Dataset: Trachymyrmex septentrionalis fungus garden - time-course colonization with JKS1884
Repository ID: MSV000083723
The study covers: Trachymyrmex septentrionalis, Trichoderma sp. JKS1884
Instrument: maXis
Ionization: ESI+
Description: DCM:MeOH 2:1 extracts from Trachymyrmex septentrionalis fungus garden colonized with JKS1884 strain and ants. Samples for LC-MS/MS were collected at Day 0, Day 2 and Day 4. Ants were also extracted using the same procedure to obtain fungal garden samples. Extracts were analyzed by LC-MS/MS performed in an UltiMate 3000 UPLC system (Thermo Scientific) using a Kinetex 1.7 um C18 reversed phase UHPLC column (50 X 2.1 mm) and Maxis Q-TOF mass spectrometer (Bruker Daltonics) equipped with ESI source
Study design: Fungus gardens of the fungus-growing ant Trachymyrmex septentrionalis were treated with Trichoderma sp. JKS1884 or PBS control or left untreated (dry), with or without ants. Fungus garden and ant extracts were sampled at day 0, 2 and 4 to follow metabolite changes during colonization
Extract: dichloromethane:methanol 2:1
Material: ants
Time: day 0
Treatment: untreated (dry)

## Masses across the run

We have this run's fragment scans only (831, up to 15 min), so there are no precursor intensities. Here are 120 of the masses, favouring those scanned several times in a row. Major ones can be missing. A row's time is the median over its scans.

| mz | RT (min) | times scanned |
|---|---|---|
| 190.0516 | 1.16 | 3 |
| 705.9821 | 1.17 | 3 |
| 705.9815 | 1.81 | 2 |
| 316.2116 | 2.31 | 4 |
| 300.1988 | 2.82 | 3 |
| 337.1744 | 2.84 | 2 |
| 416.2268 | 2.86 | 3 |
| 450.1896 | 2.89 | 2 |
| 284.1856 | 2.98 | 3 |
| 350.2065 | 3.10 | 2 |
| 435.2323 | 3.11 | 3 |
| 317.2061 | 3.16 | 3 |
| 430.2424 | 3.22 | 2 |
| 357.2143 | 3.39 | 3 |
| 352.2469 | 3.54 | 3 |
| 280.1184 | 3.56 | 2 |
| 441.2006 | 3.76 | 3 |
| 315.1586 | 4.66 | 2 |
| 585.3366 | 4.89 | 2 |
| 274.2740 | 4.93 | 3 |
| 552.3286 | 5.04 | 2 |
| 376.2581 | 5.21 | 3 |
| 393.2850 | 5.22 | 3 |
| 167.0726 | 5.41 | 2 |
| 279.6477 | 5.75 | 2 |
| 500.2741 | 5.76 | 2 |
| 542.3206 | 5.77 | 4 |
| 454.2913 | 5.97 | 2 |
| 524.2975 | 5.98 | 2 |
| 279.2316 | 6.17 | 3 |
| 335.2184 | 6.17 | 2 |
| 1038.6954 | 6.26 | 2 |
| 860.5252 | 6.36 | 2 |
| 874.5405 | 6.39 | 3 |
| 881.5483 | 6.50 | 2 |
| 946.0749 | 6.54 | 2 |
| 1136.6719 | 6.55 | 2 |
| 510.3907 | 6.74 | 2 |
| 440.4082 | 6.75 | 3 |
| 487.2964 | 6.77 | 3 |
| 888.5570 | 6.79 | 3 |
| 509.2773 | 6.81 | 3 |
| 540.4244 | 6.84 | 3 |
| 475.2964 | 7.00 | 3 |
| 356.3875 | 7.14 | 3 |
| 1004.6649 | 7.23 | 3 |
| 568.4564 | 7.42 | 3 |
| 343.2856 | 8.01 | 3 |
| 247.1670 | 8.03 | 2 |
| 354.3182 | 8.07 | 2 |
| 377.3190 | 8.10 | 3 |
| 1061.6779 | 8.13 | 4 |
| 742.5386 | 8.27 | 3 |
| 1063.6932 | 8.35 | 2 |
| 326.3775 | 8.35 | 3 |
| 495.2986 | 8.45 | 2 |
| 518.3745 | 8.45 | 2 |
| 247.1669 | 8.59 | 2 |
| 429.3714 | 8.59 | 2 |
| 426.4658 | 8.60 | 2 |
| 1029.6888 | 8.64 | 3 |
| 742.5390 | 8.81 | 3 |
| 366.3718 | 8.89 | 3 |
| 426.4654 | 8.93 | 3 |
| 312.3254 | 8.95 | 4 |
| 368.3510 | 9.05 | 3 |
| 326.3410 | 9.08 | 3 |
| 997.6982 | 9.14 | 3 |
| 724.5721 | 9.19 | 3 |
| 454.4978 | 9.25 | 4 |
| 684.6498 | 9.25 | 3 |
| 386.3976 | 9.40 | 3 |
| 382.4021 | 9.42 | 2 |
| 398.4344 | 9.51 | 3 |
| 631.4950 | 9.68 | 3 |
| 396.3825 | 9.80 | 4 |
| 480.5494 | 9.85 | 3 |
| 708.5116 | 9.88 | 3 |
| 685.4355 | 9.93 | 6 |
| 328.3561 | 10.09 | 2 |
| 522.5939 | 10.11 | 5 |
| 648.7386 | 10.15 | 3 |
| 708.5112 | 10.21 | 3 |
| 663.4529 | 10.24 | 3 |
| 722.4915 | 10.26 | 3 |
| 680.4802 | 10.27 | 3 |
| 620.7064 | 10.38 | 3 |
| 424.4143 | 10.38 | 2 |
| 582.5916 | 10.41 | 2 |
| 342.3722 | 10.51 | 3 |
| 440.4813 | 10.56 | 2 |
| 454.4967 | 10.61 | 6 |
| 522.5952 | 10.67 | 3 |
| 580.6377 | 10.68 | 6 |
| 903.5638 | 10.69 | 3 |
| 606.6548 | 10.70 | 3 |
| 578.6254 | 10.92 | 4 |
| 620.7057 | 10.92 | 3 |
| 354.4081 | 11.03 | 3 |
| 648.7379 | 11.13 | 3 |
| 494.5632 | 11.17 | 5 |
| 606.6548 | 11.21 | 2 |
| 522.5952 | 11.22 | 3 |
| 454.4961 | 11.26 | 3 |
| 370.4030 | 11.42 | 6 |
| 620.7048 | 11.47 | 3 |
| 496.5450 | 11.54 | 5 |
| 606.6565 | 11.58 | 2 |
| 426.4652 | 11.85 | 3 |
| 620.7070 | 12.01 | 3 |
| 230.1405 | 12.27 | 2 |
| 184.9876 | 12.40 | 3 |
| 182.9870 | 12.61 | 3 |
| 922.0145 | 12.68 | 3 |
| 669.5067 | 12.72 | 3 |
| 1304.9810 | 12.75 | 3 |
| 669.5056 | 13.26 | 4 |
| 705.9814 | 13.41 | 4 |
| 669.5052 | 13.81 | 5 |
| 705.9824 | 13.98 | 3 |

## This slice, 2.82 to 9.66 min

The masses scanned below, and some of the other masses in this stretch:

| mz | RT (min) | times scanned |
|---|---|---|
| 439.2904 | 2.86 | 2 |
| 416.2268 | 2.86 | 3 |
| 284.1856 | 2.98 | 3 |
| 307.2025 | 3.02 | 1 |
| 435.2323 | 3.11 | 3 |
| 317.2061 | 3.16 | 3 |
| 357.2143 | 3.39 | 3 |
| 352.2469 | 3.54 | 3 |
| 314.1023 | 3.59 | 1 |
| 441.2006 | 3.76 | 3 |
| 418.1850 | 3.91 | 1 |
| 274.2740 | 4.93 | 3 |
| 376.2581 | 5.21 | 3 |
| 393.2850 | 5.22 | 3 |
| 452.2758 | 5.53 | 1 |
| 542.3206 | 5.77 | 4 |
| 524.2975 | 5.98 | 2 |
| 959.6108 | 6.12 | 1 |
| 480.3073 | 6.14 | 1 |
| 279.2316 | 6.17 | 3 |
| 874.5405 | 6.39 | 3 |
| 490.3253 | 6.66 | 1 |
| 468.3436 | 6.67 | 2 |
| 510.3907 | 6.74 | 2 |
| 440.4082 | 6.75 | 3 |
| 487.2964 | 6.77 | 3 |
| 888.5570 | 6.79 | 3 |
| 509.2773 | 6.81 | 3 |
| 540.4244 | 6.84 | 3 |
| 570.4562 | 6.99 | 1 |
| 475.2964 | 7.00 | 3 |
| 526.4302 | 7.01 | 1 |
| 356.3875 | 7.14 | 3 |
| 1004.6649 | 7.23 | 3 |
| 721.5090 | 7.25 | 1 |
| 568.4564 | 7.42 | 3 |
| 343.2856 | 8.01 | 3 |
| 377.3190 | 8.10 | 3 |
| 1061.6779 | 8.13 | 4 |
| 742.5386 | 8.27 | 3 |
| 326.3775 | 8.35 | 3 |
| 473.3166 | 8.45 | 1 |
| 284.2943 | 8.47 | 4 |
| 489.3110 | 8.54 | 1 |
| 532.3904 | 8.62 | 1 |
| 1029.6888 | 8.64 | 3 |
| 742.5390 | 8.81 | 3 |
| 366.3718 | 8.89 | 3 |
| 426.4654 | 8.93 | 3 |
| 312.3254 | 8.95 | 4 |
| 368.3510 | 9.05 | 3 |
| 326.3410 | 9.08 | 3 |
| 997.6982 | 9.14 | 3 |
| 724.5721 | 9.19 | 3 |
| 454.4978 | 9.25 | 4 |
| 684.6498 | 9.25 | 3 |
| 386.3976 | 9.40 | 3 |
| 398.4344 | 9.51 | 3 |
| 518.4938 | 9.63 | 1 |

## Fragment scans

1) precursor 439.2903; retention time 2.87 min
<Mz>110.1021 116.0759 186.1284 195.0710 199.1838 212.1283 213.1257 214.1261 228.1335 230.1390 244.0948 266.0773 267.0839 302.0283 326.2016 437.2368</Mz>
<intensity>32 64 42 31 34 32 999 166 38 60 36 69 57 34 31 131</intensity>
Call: Likely formula C22H38N4O5 ([M+H]+, ion C22H39N4O5+).
Annotated peaks:
  186.1284: C13H16N+
  213.1257: C10H17N2O3+
  230.1390: C11H20NO4+
Candidates for C22H38N4O5 [M+H]+, with the chance of each:
  0.15 CCC(C)C(N)C(=O)NC(CC(C)C)C(=O)N1CCCC1C(=O)N1CCCC1C(=O)O
  0.06 CCC(C)C(NC(=O)C(N)CC(C)C)C(=O)N1CCCC1C(=O)N1CCCC1C(=O)O (in silico)
  0.05 CC(C)CC(N)C(=O)NC(CC(C)C)C(=O)N1CCCC1C(=O)N1CCCC1C(=O)O (in silico)
  0.04 CCC(C)C(N)C(=O)NC(C(=O)N1CCCC1C(=O)N1CCCC1C(=O)O)C(C)CC (in silico)
  0.70 something else

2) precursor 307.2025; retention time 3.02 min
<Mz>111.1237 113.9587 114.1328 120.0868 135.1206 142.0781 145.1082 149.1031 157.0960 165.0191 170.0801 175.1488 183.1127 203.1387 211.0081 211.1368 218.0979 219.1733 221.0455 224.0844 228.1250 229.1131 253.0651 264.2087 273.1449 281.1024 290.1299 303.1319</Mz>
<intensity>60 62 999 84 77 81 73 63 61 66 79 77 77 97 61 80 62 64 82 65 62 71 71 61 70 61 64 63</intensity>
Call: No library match. Formula: undetermined. Small ions: 145.1082 C5H13N4O+.

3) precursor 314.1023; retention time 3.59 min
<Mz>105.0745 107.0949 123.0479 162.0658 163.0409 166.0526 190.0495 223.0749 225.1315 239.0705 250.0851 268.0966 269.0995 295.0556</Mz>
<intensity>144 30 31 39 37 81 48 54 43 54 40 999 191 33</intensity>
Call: Likely formula C17H15NO5 ([M+H]+, ion C17H16NO5+). Likely class: Carboxylic acids and derivatives.
Annotated peaks:
  239.0705: C15H11O3+ (C2H5NO2 lost)
  268.0966: C16H14NO3+ (CH2O2 lost)
Candidates for C17H15NO5 [M+H]+, with the chance of each:
  0.19 O=C(O)C(Cc1ccccc1)N1Cc2c(O)cc(O)cc2C1=O (in silico)
  0.81 something else

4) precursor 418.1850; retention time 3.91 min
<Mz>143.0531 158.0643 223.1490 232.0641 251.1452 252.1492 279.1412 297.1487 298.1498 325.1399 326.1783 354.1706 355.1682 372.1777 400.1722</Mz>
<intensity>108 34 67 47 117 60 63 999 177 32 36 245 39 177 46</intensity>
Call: Likely formula C22H27NO7 ([M+H]+, ion C22H28NO7+).
Annotated peaks:
  223.1490: C17H19+ (C5H9NO7 lost)
  251.1452: C18H19O+ (C4H9NO6 lost)
  279.1412: C19H19O2+ (C3H9NO5 lost)
  297.1487: C19H21O3+ (C3H7NO4 lost)
  354.1706: C21H24NO4+ (CH2O2 + H2O lost)

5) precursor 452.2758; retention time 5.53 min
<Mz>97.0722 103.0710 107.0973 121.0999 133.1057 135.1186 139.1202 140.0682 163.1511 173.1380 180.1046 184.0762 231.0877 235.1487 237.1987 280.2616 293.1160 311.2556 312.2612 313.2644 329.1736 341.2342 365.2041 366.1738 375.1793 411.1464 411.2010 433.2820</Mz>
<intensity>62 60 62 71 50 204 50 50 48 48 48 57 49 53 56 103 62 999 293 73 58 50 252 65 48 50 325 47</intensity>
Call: The ion is C21H43NO7P+.

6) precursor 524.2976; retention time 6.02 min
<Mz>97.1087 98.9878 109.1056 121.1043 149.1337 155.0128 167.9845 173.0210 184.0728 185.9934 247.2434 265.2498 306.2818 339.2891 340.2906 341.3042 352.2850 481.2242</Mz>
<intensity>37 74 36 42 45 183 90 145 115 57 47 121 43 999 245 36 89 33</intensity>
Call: The ion is C24H47NO9P+. Likely class: Glycerophospholipids.
Annotated peaks:
  149.1337: C11H17+
  173.0210: C3H10O6P+
  247.2434: C18H31+
  306.2818: C20H36NO+
  339.2891: C21H39O3+ (C3H8NO6P lost)
  352.2850: C21H38NO3+ (C3H9O6P lost)

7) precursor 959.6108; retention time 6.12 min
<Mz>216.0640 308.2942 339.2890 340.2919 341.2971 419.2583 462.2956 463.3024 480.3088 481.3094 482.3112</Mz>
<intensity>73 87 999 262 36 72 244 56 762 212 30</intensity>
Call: The ion is C46H93N2O14P2+. Likely class: Glycerophospholipids.
Annotated peaks:
  216.0640: C5H15NO6P+
  339.2890: C21H39O3+
  480.3088: C23H47NO7P+

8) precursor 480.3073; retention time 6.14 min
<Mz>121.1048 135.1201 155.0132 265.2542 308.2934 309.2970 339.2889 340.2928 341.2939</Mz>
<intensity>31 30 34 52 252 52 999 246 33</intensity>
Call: LPE 18:1, C23H46NO7P, [M+H]+; lysophosphatidylethanolamine by its class-specific fragments. Double-bond position and branching are not determined.
Annotated peaks:
  265.2542: C18H33O+
  339.2889: C21H39O3+ (C2H8NO4P lost)

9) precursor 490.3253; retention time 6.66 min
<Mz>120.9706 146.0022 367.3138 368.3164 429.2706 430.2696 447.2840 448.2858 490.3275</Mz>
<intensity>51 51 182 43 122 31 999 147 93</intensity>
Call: The ion is C23H50NNaO6P+. Likely class: Glycerophospholipids.
Annotated peaks:
  447.2840: C21H45NaO6P+ (C2H5N lost)
  490.3275: precursor

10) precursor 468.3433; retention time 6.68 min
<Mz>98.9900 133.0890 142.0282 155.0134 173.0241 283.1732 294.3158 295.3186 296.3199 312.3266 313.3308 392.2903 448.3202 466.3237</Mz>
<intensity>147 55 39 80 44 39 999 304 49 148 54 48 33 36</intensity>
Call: Probably LPE O-18:0, C23H50NO6P, as [M+H]+.
Annotated peaks:
  294.3158: C20H40N+
  312.3266: C20H42NO+ (C3H9O5P lost)

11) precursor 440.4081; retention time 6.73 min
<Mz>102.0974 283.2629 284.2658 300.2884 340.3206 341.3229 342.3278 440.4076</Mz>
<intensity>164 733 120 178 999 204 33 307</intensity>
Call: Likely formula C27H53NO3 ([M+H]+, ion C27H54NO3+). Likely class: Fatty Acyls.
Annotated peaks:
  283.2629: C18H35O2+ (C9H19NO lost)
  340.3206: C21H42NO2+ (C6H12O lost)
  440.4076: precursor
Candidates for C27H53NO3 [M+H]+, with the chance of each:
  0.21 CCCCCCCCCCCCCCCC(=O)OCCN1C(C)(C)CC(O)CC1(C)C (in silico)
  0.79 something else

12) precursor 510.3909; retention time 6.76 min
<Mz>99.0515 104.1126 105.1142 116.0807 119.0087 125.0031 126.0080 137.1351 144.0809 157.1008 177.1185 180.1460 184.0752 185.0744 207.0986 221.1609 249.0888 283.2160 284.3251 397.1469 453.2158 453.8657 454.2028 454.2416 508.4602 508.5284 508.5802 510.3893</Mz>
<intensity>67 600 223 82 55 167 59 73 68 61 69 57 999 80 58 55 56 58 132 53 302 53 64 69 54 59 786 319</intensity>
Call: Likely formula C26H56NO6P ([M+H]+, ion C26H57NO6P+).

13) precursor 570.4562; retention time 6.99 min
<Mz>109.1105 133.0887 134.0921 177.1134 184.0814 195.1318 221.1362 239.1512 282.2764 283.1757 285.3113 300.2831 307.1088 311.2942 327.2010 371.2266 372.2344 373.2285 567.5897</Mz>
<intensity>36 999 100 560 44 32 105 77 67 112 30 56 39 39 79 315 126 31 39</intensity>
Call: The ion is C29H64NO9+. Likely class: Organooxygen compounds.
Annotated peaks:
  177.1134: C8H17O4+
  184.0814: C5H14NO6+
  239.1512: C10H23O6+
  283.1757: C12H27O7+
  327.2010: C14H31O8+

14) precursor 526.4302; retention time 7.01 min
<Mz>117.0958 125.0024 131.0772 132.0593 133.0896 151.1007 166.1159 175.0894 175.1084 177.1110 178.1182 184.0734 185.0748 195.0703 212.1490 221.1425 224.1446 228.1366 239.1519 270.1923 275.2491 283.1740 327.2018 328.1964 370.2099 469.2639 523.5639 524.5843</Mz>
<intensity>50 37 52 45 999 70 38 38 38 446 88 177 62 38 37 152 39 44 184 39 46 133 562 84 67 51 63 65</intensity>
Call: The ion is C27H60NO8+.
Annotated peaks:
  221.1425: C13H19NO2+•
  239.1519: C13H21NO3+•
  327.2018: C14H31O8+ (C13H29N lost)
  328.1964: C13H30NO8+ (C14H30 lost)

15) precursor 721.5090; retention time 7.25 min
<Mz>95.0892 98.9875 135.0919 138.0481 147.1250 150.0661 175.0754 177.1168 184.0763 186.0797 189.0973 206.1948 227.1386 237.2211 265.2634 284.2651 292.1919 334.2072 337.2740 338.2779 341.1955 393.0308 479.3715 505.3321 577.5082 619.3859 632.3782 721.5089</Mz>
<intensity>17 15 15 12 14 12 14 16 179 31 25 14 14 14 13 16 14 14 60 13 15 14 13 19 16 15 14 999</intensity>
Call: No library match. Formula: undetermined. Small ions: 147.1250 C5H15N4O+, 135.0919 C8H11N2+.

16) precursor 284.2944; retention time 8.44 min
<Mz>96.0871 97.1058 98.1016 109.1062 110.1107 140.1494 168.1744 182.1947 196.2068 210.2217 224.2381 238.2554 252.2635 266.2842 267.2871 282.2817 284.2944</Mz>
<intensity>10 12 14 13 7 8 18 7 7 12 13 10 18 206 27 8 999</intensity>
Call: Likely formula C18H37NO ([M+H]+, ion C18H38NO+).
Annotated peaks:
  168.1744: C11H22N+ (C7H16O lost)
  210.2217: C14H28N+ (C4H10O lost)
  224.2381: C15H30N+ (C3H8O lost)
  238.2554: C16H32N+ (C2H6O lost)
  266.2842: C18H36N+ (H2O lost)
  284.2944: precursor
Candidates for C18H37NO [M+H]+, with the chance of each:
  0.32 N-octadecylidenehydroxylamine, CCCCCCCCCCCCCCCCCC=NO
  0.13 N-octadecan-2-ylidenehydroxylamine, CCCCCCCCCCCCCCCCC(C)=NO
  0.55 something else

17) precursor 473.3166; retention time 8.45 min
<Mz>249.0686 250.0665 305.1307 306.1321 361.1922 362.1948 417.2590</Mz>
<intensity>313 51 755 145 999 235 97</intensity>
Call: Likely formula C29H45O3P ([M+H]+, ion C29H46O3P+). Likely class: Benzene and substituted derivatives.
Annotated peaks:
  249.0686: C13H14O3P+
  305.1307: C17H22O3P+ (C12H24 lost)
  361.1922: C21H30O3P+ (C8H16 lost)
  417.2590: C25H38O3P+ (C4H8 lost)
Candidates for C29H45O3P [M+H]+, with the chance of each:
  0.25 CC(C)(C)c1ccc(OP(C)(=O)Oc2ccc(C(C)(C)C)cc2C(C)(C)C)c(C(C)(C)C)c1
  0.14 bis(2,4-ditert-butylphenyl) methyl phosphite, COP(Oc1ccc(C(C)(C)C)cc1C(C)(C)C)Oc1ccc(C(C)(C)C)cc1C(C)(C)C
  0.11 Cc1cc(C(C)(C)C)c(OP(O)Oc2ccc(C(C)(C)C)cc2C(C)(C)C)c(C(C)(C)C)c1
  0.50 something else

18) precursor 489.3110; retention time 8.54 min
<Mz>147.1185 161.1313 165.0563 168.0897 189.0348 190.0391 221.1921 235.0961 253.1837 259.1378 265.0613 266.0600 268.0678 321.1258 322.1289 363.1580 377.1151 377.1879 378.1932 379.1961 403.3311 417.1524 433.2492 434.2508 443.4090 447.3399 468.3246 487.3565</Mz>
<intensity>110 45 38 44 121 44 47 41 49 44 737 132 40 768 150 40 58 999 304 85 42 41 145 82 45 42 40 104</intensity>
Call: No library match. Candidate ion formulas, none certain: C31H41N2O3+ 0.10. Small ions: 147.1185 C11H15+.

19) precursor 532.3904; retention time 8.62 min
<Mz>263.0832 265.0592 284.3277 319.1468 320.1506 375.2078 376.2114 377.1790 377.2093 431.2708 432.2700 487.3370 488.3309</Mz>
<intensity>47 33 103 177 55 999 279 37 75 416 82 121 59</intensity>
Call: The ion is C32H55NO3P+. Likely class: Benzene and substituted derivatives.
Annotated peaks:
  263.0832: C14H16O3P+
  319.1468: C18H24O3P+
  375.2078: C22H32O3P+ (C10H23N lost)
  431.2708: C26H40O3P+ (C6H15N lost)
  432.2700: C25H39NO3P+ (C7H16 lost)
  487.3370: C30H48O3P+ (C2H7N lost)
  488.3309: C29H47NO3P+ (C3H8 lost)

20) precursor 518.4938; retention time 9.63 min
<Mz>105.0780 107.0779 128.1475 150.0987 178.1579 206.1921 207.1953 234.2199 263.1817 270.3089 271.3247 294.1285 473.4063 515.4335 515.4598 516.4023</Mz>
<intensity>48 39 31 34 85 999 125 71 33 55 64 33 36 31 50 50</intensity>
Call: Ion formula probably C34H64NO2+. A better scan would help confirm this.
Annotated peaks:
  206.1921: C14H24N+

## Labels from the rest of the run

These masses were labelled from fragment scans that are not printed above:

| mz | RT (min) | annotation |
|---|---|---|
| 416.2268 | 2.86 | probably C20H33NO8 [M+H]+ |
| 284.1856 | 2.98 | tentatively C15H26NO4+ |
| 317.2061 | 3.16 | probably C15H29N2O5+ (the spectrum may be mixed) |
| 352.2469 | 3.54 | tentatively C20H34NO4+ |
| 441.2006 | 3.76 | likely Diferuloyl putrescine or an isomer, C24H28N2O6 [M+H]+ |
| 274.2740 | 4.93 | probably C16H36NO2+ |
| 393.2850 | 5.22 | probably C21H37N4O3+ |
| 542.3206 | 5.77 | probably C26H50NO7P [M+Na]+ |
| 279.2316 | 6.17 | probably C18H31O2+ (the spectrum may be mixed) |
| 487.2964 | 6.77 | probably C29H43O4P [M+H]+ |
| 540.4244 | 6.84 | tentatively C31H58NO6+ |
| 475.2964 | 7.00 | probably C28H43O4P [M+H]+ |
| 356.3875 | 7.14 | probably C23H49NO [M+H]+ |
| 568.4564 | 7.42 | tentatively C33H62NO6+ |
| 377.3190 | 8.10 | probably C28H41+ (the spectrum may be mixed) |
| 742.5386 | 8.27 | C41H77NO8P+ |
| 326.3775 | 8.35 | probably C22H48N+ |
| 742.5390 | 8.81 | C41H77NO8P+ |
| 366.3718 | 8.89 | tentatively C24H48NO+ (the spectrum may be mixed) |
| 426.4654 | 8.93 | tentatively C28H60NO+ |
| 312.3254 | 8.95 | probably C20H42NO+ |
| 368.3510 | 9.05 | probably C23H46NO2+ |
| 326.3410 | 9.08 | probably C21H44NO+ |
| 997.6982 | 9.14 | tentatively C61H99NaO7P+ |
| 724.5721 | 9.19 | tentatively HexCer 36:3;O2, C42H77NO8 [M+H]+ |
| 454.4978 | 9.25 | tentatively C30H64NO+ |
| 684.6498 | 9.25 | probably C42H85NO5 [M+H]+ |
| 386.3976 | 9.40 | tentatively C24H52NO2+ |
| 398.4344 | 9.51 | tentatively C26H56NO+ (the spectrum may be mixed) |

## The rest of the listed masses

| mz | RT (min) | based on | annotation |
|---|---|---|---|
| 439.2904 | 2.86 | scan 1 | probably C22H38N4O5 [M+H]+ |
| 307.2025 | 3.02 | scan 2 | unassigned |
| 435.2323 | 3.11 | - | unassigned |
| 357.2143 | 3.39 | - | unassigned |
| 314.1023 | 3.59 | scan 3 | probably C17H15NO5 [M+H]+ |
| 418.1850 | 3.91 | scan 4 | probably C22H27NO7 [M+H]+ |
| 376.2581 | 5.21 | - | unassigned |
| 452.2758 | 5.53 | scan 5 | probably C21H43NO7P+ |
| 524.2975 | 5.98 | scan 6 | C24H47NO9P+ |
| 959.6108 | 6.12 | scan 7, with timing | probably [2M+H]+ of the molecule that gives 480.3073 (LPE 18:1) |
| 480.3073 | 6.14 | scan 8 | LPE 18:1, C23H46NO7P [M+H]+ |
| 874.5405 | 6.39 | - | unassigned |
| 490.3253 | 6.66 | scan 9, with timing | probably [M+Na]+ of the molecule that gives 468.3436 (likely LPE O-18:0) |
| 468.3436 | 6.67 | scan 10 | likely LPE O-18:0, C23H50NO6P [M+H]+ |
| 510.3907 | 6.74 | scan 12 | probably C26H56NO6P [M+H]+ |
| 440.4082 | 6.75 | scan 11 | probably C27H53NO3 [M+H]+ |
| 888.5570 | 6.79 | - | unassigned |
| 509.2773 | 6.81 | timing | probably [M+Na]+ of the molecule that gives 487.2964 (C29H43O4P) |
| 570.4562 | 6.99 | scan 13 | C29H64NO9+ |
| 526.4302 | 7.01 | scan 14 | C27H60NO8+ |
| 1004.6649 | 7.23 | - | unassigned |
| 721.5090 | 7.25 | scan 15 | unassigned |
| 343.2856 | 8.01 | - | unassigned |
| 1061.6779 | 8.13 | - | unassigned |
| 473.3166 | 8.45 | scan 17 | probably C29H45O3P [M+H]+ |
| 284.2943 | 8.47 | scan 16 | probably C18H37NO [M+H]+ |
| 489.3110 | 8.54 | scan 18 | unassigned |
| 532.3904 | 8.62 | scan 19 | C32H55NO3P+ |
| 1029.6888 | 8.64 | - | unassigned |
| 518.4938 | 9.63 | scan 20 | tentatively C34H64NO2+ |

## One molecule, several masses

- At 6.14 min, 2 masses probably come from one molecule, LPE 18:1 (C23H46NO7P): 480.3073 [M+H]+ and 959.6108 [2M+H]+.
- At 6.67 min, 2 masses probably come from one molecule, likely LPE O-18:0 (C23H50NO6P): 468.3436 [M+H]+ and 490.3253 [M+Na]+.
- At 6.77 min, 2 masses probably come from one molecule, C29H43O4P: 487.2964 [M+H]+ and 509.2773 [M+Na]+.